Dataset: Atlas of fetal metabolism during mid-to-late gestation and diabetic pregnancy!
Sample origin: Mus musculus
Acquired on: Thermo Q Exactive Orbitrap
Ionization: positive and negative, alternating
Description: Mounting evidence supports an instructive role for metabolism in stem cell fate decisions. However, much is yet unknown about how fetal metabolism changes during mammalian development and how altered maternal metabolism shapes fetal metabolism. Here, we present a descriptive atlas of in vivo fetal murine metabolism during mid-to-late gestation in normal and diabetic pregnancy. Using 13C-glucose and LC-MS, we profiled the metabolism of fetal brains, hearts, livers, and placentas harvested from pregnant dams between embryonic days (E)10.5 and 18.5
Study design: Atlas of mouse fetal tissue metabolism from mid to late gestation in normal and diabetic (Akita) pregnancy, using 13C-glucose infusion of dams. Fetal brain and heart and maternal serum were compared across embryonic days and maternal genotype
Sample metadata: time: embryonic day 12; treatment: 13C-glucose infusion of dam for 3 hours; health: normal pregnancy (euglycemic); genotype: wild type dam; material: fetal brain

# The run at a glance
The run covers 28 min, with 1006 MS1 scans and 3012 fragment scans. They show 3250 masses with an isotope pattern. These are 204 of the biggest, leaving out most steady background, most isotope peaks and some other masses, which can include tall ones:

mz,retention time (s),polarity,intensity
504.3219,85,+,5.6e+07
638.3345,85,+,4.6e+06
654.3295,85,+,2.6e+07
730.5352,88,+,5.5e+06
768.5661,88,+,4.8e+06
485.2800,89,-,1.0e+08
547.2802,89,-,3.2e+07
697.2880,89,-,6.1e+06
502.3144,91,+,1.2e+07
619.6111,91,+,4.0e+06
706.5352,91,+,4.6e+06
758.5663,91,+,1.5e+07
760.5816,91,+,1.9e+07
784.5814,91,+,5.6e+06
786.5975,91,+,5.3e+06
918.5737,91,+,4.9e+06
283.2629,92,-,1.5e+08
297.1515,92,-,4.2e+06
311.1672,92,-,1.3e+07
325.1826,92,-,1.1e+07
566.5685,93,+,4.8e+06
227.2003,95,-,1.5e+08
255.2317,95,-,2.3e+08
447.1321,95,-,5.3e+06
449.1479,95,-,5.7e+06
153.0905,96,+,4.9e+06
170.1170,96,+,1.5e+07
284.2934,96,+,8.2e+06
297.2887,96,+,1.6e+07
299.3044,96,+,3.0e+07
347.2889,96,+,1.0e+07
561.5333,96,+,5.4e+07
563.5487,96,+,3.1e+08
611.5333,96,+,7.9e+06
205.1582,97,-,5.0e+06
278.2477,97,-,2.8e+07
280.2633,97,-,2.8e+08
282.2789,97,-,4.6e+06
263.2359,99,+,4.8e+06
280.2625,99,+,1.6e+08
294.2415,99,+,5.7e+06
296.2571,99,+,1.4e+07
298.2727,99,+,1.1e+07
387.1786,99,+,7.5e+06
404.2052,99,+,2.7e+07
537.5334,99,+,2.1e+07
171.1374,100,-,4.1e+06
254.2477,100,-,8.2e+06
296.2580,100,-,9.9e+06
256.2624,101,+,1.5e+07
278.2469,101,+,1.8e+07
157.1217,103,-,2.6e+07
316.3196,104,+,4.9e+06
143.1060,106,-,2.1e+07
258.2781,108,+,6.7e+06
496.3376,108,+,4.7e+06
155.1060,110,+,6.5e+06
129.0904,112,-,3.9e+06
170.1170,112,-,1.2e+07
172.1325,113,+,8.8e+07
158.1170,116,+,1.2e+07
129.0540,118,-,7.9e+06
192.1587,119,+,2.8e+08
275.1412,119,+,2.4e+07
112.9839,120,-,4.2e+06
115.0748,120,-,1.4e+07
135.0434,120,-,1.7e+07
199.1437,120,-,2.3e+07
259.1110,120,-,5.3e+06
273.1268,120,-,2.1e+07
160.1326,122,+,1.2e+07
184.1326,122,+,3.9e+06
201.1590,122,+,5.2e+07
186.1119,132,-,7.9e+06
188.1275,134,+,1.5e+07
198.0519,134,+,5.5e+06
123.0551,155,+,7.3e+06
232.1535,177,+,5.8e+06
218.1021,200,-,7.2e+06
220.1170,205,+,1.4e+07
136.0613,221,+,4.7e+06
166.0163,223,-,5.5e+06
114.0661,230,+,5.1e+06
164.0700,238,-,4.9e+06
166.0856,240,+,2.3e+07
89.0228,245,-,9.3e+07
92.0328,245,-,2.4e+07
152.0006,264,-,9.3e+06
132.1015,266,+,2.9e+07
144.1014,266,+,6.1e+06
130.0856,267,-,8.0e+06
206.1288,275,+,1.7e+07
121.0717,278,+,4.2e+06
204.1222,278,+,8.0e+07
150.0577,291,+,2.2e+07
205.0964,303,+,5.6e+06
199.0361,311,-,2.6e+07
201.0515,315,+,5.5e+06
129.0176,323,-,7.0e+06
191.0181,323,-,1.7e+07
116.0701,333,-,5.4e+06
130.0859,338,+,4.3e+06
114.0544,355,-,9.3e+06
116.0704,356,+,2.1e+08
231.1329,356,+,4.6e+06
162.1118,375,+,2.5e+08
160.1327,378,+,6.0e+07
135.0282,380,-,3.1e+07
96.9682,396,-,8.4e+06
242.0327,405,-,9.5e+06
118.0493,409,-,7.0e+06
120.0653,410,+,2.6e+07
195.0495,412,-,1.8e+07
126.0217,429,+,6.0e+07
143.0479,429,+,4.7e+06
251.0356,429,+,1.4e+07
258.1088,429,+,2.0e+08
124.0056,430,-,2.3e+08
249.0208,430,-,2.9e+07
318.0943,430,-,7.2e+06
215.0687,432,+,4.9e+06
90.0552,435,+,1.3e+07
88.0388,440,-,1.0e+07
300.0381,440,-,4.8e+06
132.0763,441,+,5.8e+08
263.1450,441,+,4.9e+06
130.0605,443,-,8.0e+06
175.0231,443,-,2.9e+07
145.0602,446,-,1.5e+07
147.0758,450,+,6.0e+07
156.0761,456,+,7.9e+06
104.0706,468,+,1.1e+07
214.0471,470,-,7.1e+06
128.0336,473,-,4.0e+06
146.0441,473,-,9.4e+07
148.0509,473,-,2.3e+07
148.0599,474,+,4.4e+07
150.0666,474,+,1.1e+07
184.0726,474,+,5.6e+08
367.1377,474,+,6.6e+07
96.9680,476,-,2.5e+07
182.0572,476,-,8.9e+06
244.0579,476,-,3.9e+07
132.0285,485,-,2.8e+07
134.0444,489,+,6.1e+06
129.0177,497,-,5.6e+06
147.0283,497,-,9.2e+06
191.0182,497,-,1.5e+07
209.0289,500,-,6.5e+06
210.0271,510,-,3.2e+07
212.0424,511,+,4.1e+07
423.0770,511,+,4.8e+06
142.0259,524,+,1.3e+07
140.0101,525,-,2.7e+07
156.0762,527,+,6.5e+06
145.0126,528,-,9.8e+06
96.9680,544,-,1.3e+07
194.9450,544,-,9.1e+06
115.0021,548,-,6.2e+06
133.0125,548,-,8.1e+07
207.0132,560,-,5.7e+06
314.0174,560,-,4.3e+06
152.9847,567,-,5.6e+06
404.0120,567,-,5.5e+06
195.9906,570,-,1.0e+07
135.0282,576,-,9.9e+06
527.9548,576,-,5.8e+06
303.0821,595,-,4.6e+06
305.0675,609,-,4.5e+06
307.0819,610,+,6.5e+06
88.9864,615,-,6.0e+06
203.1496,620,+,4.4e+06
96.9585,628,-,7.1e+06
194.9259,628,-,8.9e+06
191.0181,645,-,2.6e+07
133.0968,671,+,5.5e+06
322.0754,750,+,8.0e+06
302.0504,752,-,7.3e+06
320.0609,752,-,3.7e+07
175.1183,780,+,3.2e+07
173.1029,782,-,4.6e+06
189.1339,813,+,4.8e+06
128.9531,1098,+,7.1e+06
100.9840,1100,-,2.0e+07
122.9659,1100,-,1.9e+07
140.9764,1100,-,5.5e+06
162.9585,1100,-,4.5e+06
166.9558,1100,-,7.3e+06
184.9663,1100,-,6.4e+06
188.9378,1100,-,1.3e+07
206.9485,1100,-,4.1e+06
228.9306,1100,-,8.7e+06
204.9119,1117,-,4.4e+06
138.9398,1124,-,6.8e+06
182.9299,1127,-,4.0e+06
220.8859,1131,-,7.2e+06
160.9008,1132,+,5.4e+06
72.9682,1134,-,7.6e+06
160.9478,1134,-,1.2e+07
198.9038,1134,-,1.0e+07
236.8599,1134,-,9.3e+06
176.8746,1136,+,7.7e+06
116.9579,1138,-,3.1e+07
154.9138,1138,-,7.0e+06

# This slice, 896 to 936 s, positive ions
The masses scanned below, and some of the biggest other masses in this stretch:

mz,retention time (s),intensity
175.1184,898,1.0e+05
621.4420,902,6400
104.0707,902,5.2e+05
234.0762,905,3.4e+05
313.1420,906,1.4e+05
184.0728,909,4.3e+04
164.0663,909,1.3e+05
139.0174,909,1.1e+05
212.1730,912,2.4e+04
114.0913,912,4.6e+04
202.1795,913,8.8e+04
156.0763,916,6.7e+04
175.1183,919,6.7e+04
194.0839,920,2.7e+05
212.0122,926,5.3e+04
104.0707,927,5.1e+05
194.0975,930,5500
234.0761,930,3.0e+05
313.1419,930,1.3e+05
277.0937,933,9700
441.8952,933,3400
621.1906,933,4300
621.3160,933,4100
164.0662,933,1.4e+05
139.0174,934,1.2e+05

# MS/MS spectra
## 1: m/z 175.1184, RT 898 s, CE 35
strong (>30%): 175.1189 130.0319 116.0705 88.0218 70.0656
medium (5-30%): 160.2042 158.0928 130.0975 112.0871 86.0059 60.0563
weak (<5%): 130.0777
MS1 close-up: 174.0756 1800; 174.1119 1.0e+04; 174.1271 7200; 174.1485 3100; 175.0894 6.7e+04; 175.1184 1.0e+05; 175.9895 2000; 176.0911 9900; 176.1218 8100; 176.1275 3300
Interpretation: [M+H]+ of C6H14N4O2, probably Arginine, NC(N)=NCCCC(N)C(=O)O.

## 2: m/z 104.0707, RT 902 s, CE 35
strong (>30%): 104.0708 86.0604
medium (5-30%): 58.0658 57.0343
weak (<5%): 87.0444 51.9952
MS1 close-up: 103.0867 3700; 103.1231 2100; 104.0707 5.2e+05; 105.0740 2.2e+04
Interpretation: Tentatively 3-aminoisobutanoic acid, CC(CN)C(=O)O (C4H9NO2, [M+H]+). Confidence 0.62.
Structure candidates for C4H9NO2 [M+H]+, most likely first: 3-aminoisobutanoic acid, CC(CN)C(=O)O, p=0.62; something else, p=0.38
Assigned peaks: 57.0343 C3H5O+ (loss of CH5NO); 58.0658 C3H8N+ (loss of CH2O2); 86.0604 C4H8NO+ (loss of H2O); 87.0444 C4H7O2+ (loss of NH3); 104.0708 C4H10NO2+ precursor

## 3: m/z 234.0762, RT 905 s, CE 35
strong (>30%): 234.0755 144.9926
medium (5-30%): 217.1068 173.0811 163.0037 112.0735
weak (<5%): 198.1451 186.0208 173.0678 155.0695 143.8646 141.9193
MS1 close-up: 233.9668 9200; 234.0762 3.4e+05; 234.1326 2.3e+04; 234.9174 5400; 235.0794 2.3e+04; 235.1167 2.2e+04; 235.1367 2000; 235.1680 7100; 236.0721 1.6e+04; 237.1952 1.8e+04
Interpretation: Tentatively C[N+](C)(CCO)CCCS(=O)(=O)[O-] (C7H17NO4S, [M+Na]+). Confidence 0.58.
Structure candidates for C7H17NO4S [M+Na]+, most likely first: C[N+](C)(CCO)CCCS(=O)(=O)[O-], p=0.58; something else, p=0.42
Assigned peaks: 112.0735 C4H11NNaO+; 144.9926 C3H6NaO3S+ (loss of C4H11NO); 163.0037 C3H8NaO4S+ (loss of C4H9N); 234.0755 C7H17NNaO4S+ precursor

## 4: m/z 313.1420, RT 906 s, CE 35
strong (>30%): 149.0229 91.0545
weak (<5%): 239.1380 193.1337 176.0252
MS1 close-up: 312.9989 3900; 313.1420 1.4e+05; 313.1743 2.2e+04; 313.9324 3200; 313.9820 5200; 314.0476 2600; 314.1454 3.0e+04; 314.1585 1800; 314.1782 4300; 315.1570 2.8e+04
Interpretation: [M+H]+ of C19H20O4; probably Benzyl butyl phthalate, CCCCOC(=O)c1ccccc1C(=O)OCc1ccccc1 or a near isomer. Confidence 0.86.
Assigned peaks: 91.0545 C7H7+; 149.0229 C8H5O3+

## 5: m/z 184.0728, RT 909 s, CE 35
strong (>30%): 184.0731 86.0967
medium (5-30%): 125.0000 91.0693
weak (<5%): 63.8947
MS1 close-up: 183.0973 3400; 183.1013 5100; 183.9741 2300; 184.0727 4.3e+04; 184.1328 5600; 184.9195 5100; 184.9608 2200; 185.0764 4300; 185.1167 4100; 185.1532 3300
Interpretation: The ion is C5H15NO4P+. A better scan would help confirm this. Confidence 0.97.
Assigned peaks: 86.0967 C5H12N+ (loss of H3PO4); 125.0000 C2H6O4P+ (loss of C3H9N); 184.0731 C5H15NO4P+ precursor

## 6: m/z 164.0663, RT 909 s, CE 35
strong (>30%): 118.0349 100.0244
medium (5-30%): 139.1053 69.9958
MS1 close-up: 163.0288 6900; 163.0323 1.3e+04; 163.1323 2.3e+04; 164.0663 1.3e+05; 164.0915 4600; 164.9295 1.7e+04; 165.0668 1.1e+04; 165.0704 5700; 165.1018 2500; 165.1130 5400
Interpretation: Likely magnesium adduct ion: MgC6H10N3O+. A better scan would help confirm this. Confidence 0.88.

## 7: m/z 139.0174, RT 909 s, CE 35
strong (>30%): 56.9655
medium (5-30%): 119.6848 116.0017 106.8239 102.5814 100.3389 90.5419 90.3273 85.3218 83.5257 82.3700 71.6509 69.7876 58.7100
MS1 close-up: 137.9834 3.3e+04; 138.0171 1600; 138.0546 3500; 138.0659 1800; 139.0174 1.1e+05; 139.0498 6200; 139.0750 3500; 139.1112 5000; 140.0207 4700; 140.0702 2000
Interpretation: Likely calcium adduct ion: CaC4H7N2O+. A better scan would help confirm this. Confidence 0.90.

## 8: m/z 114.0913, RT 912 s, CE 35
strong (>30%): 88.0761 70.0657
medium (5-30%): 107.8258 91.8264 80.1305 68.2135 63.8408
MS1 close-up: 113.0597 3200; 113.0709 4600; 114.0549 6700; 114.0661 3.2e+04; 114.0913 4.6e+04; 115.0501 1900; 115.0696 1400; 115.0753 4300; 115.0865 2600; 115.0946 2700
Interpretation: Likely formula C6H11NO ([M+H]+, ion C6H12NO+). Confidence 0.86.
Structure candidates for C6H13NO2 [M+H-H2O]+, most likely first: 4-(2-Hydroxyethyl)morpholine, OCCN1CCOCC1, p=0.16; something else, p=0.84
Assigned peaks: 70.0657 C4H8N+ (loss of C2H4O); 88.0761 C4H10NO+ (loss of C2H2)

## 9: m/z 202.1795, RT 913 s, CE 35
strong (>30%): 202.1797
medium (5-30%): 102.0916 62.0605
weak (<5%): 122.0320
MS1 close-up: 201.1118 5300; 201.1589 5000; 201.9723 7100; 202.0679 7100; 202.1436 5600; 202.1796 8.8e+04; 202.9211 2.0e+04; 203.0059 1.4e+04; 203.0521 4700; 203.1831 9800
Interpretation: The ion is C11H24NO2+. Confidence 0.97.
Structure candidates for C11H23NO2 [M+H]+, most likely first: 4-Hydroxy-1-(2-hydroxyethyl)-2,2,6,6-tetramethylpiperidine, CC1(C)CC(O)CC(C)(C)N1CCO, p=0.46; something else, p=0.54
Assigned peaks: 62.0605 C2H8NO+; 102.0916 C5H12NO+; 202.1797 C11H24NO2+ precursor

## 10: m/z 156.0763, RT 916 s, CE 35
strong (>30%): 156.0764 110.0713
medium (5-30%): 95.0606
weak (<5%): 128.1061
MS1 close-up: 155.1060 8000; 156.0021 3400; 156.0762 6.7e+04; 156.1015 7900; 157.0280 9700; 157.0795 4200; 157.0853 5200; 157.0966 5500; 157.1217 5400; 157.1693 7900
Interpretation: Likely formula C6H9N3O2 ([M+H]+, ion C6H10N3O2+). Confidence 0.77.
Structure candidates for C6H9N3O2 [M+H]+, most likely first: histidine, NC(Cc1c[nH]cn1)C(=O)O, p=0.33; 3-Imidazolyl-alanine, NC(Cc1ncc[nH]1)C(=O)O, p=0.07; Cc1ncc(N)n1CC(=O)O (in silico), p=0.04; something else, p=0.56
Assigned peaks: 95.0606 C5H7N2+ (loss of CH3NO2); 110.0713 C5H8N3+ (loss of CH2O2); 156.0764 C6H10N3O2+ precursor

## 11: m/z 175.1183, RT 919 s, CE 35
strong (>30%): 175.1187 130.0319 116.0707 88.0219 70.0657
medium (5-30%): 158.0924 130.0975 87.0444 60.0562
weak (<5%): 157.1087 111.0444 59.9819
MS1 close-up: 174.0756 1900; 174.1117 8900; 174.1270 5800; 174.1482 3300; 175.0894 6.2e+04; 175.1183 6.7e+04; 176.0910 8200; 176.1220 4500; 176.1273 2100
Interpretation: [M+H]+ of C6H14N4O2, probably Arginine, NC(N)=NCCCC(N)C(=O)O. Some main peaks are unassigned, so the spectrum may be mixed. The spectrum may be mixed.

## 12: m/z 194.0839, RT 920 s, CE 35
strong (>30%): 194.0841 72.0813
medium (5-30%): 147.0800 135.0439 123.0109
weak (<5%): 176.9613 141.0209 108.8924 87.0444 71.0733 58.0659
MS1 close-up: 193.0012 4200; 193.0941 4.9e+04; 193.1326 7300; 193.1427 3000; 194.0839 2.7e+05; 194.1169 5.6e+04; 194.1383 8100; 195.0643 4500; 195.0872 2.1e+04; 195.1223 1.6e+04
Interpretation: Ion formula probably C7H16NO3S+. Confidence 0.77.
Assigned peaks: 72.0813 C4H10N+; 87.0444 C4H7O2+; 123.0109 C3H7O3S+ (loss of C4H9N); 194.0841 C7H16NO3S+ precursor

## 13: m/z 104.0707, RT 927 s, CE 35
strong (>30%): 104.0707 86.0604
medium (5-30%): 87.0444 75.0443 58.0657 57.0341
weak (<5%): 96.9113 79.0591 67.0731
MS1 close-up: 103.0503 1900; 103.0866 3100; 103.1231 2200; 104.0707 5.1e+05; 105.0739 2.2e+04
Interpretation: Tentatively 3-aminoisobutanoic acid, CC(CN)C(=O)O (C4H9NO2, [M+H]+). Confidence 0.62.
Structure candidates for C4H9NO2 [M+H]+, most likely first: 3-aminoisobutanoic acid, CC(CN)C(=O)O, p=0.62; something else, p=0.38
Assigned peaks: 57.0341 C3H5O+ (loss of CH5NO); 58.0657 C3H8N+ (loss of CH2O2); 75.0443 C3H7O2+ (loss of CH3N); 86.0604 C4H8NO+ (loss of H2O); 87.0444 C4H7O2+ (loss of NH3); 104.0707 C4H10NO2+ precursor

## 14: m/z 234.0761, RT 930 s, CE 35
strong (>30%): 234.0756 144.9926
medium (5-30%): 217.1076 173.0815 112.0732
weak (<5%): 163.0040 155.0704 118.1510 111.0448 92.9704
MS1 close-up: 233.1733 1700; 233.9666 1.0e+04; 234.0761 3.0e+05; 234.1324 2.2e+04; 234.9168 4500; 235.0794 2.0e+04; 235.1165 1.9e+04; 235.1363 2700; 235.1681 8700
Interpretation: Tentatively C[N+](C)(CCO)CCCS(=O)(=O)[O-] (C7H17NO4S, [M+Na]+). Confidence 0.59. Likely class: Organic sulfonic acids and derivatives.
Structure candidates for C7H17NO4S [M+Na]+, most likely first: C[N+](C)(CCO)CCCS(=O)(=O)[O-], p=0.59; something else, p=0.41
Assigned peaks: 112.0732 C4H11NNaO+; 144.9926 C3H6NaO3S+ (loss of C4H11NO); 163.0040 C3H8NaO4S+ (loss of C4H9N); 234.0756 C7H17NNaO4S+ precursor

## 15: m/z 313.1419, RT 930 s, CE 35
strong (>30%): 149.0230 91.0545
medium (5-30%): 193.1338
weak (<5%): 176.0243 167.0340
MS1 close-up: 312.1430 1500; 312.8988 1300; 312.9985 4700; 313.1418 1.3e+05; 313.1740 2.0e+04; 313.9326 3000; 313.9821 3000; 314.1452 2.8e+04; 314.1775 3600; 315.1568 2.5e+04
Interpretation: [M+H]+ of C19H20O4; probably Benzyl butyl phthalate, CCCCOC(=O)c1ccccc1C(=O)OCc1ccccc1 or a near isomer. Confidence 0.86. Likely class: Benzene and substituted derivatives.
Assigned peaks: 91.0545 C7H7+; 149.0230 C8H5O3+

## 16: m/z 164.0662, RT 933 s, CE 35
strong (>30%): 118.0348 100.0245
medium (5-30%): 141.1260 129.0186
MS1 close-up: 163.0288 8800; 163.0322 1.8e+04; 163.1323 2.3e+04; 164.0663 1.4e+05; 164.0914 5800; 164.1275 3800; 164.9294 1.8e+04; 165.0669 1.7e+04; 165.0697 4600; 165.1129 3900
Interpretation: Likely magnesium adduct ion: MgC6H10N3O+. A better scan would help confirm this. Confidence 0.85.

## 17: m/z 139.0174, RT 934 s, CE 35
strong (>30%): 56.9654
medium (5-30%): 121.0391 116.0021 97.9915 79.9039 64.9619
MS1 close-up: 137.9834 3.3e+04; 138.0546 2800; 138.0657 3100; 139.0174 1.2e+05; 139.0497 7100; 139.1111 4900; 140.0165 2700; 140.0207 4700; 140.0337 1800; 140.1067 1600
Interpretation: Likely calcium adduct ion: CaC4H7N2O+. Confidence 0.92.

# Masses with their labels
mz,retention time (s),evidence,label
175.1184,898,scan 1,"likely Arginine, C6H14N4O2 [M+H]+"
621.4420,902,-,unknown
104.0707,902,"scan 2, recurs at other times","tentatively 3-aminoisobutanoic acid, C4H9NO2 [M+H]+ (perhaps background, or a peak's tail)"
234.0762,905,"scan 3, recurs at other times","tentatively C[N+](C)(CCO)CCCS(=O)(=O)[O-], C7H17NO4S [M+Na]+, usually a lab contaminant (perhaps background, or a peak's tail)"
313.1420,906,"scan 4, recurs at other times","likely Benzyl butyl phthalate or an isomer, C19H20O4 [M+H]+, usually a lab contaminant (perhaps background, or a peak's tail)"
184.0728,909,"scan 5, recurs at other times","probably C5H15NO4P+ (perhaps background, or a peak's tail)"
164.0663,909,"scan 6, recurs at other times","probably a magnesium adduct ion (perhaps background, or a peak's tail)"
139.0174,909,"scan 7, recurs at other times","probably a calcium adduct ion (perhaps background, or a peak's tail)"
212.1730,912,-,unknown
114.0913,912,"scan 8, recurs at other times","probably C6H11NO [M+H]+ (perhaps background, or a peak's tail)"
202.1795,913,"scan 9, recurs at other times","C11H24NO2+ (perhaps background, or a peak's tail)"
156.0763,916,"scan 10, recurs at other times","probably C6H9N3O2 [M+H]+ (perhaps background, or a peak's tail)"
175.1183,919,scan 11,"likely Arginine, C6H14N4O2 [M+H]+ (the spectrum may be mixed)"
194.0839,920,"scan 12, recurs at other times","tentatively C7H16NO3S+ (perhaps background, or a peak's tail)"
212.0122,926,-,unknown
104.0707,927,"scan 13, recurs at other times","tentatively 3-aminoisobutanoic acid, C4H9NO2 [M+H]+ (perhaps background, or a peak's tail)"
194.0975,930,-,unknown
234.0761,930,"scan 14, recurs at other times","tentatively C[N+](C)(CCO)CCCS(=O)(=O)[O-], C7H17NO4S [M+Na]+, usually a lab contaminant (perhaps background, or a peak's tail)"
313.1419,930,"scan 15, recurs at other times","likely Benzyl butyl phthalate or an isomer, C19H20O4 [M+H]+, usually a lab contaminant (perhaps background, or a peak's tail)"
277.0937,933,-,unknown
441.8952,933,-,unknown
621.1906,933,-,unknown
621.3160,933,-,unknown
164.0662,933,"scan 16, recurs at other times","probably a magnesium adduct ion (perhaps background, or a peak's tail)"
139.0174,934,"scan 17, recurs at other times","probably a calcium adduct ion (perhaps background, or a peak's tail)"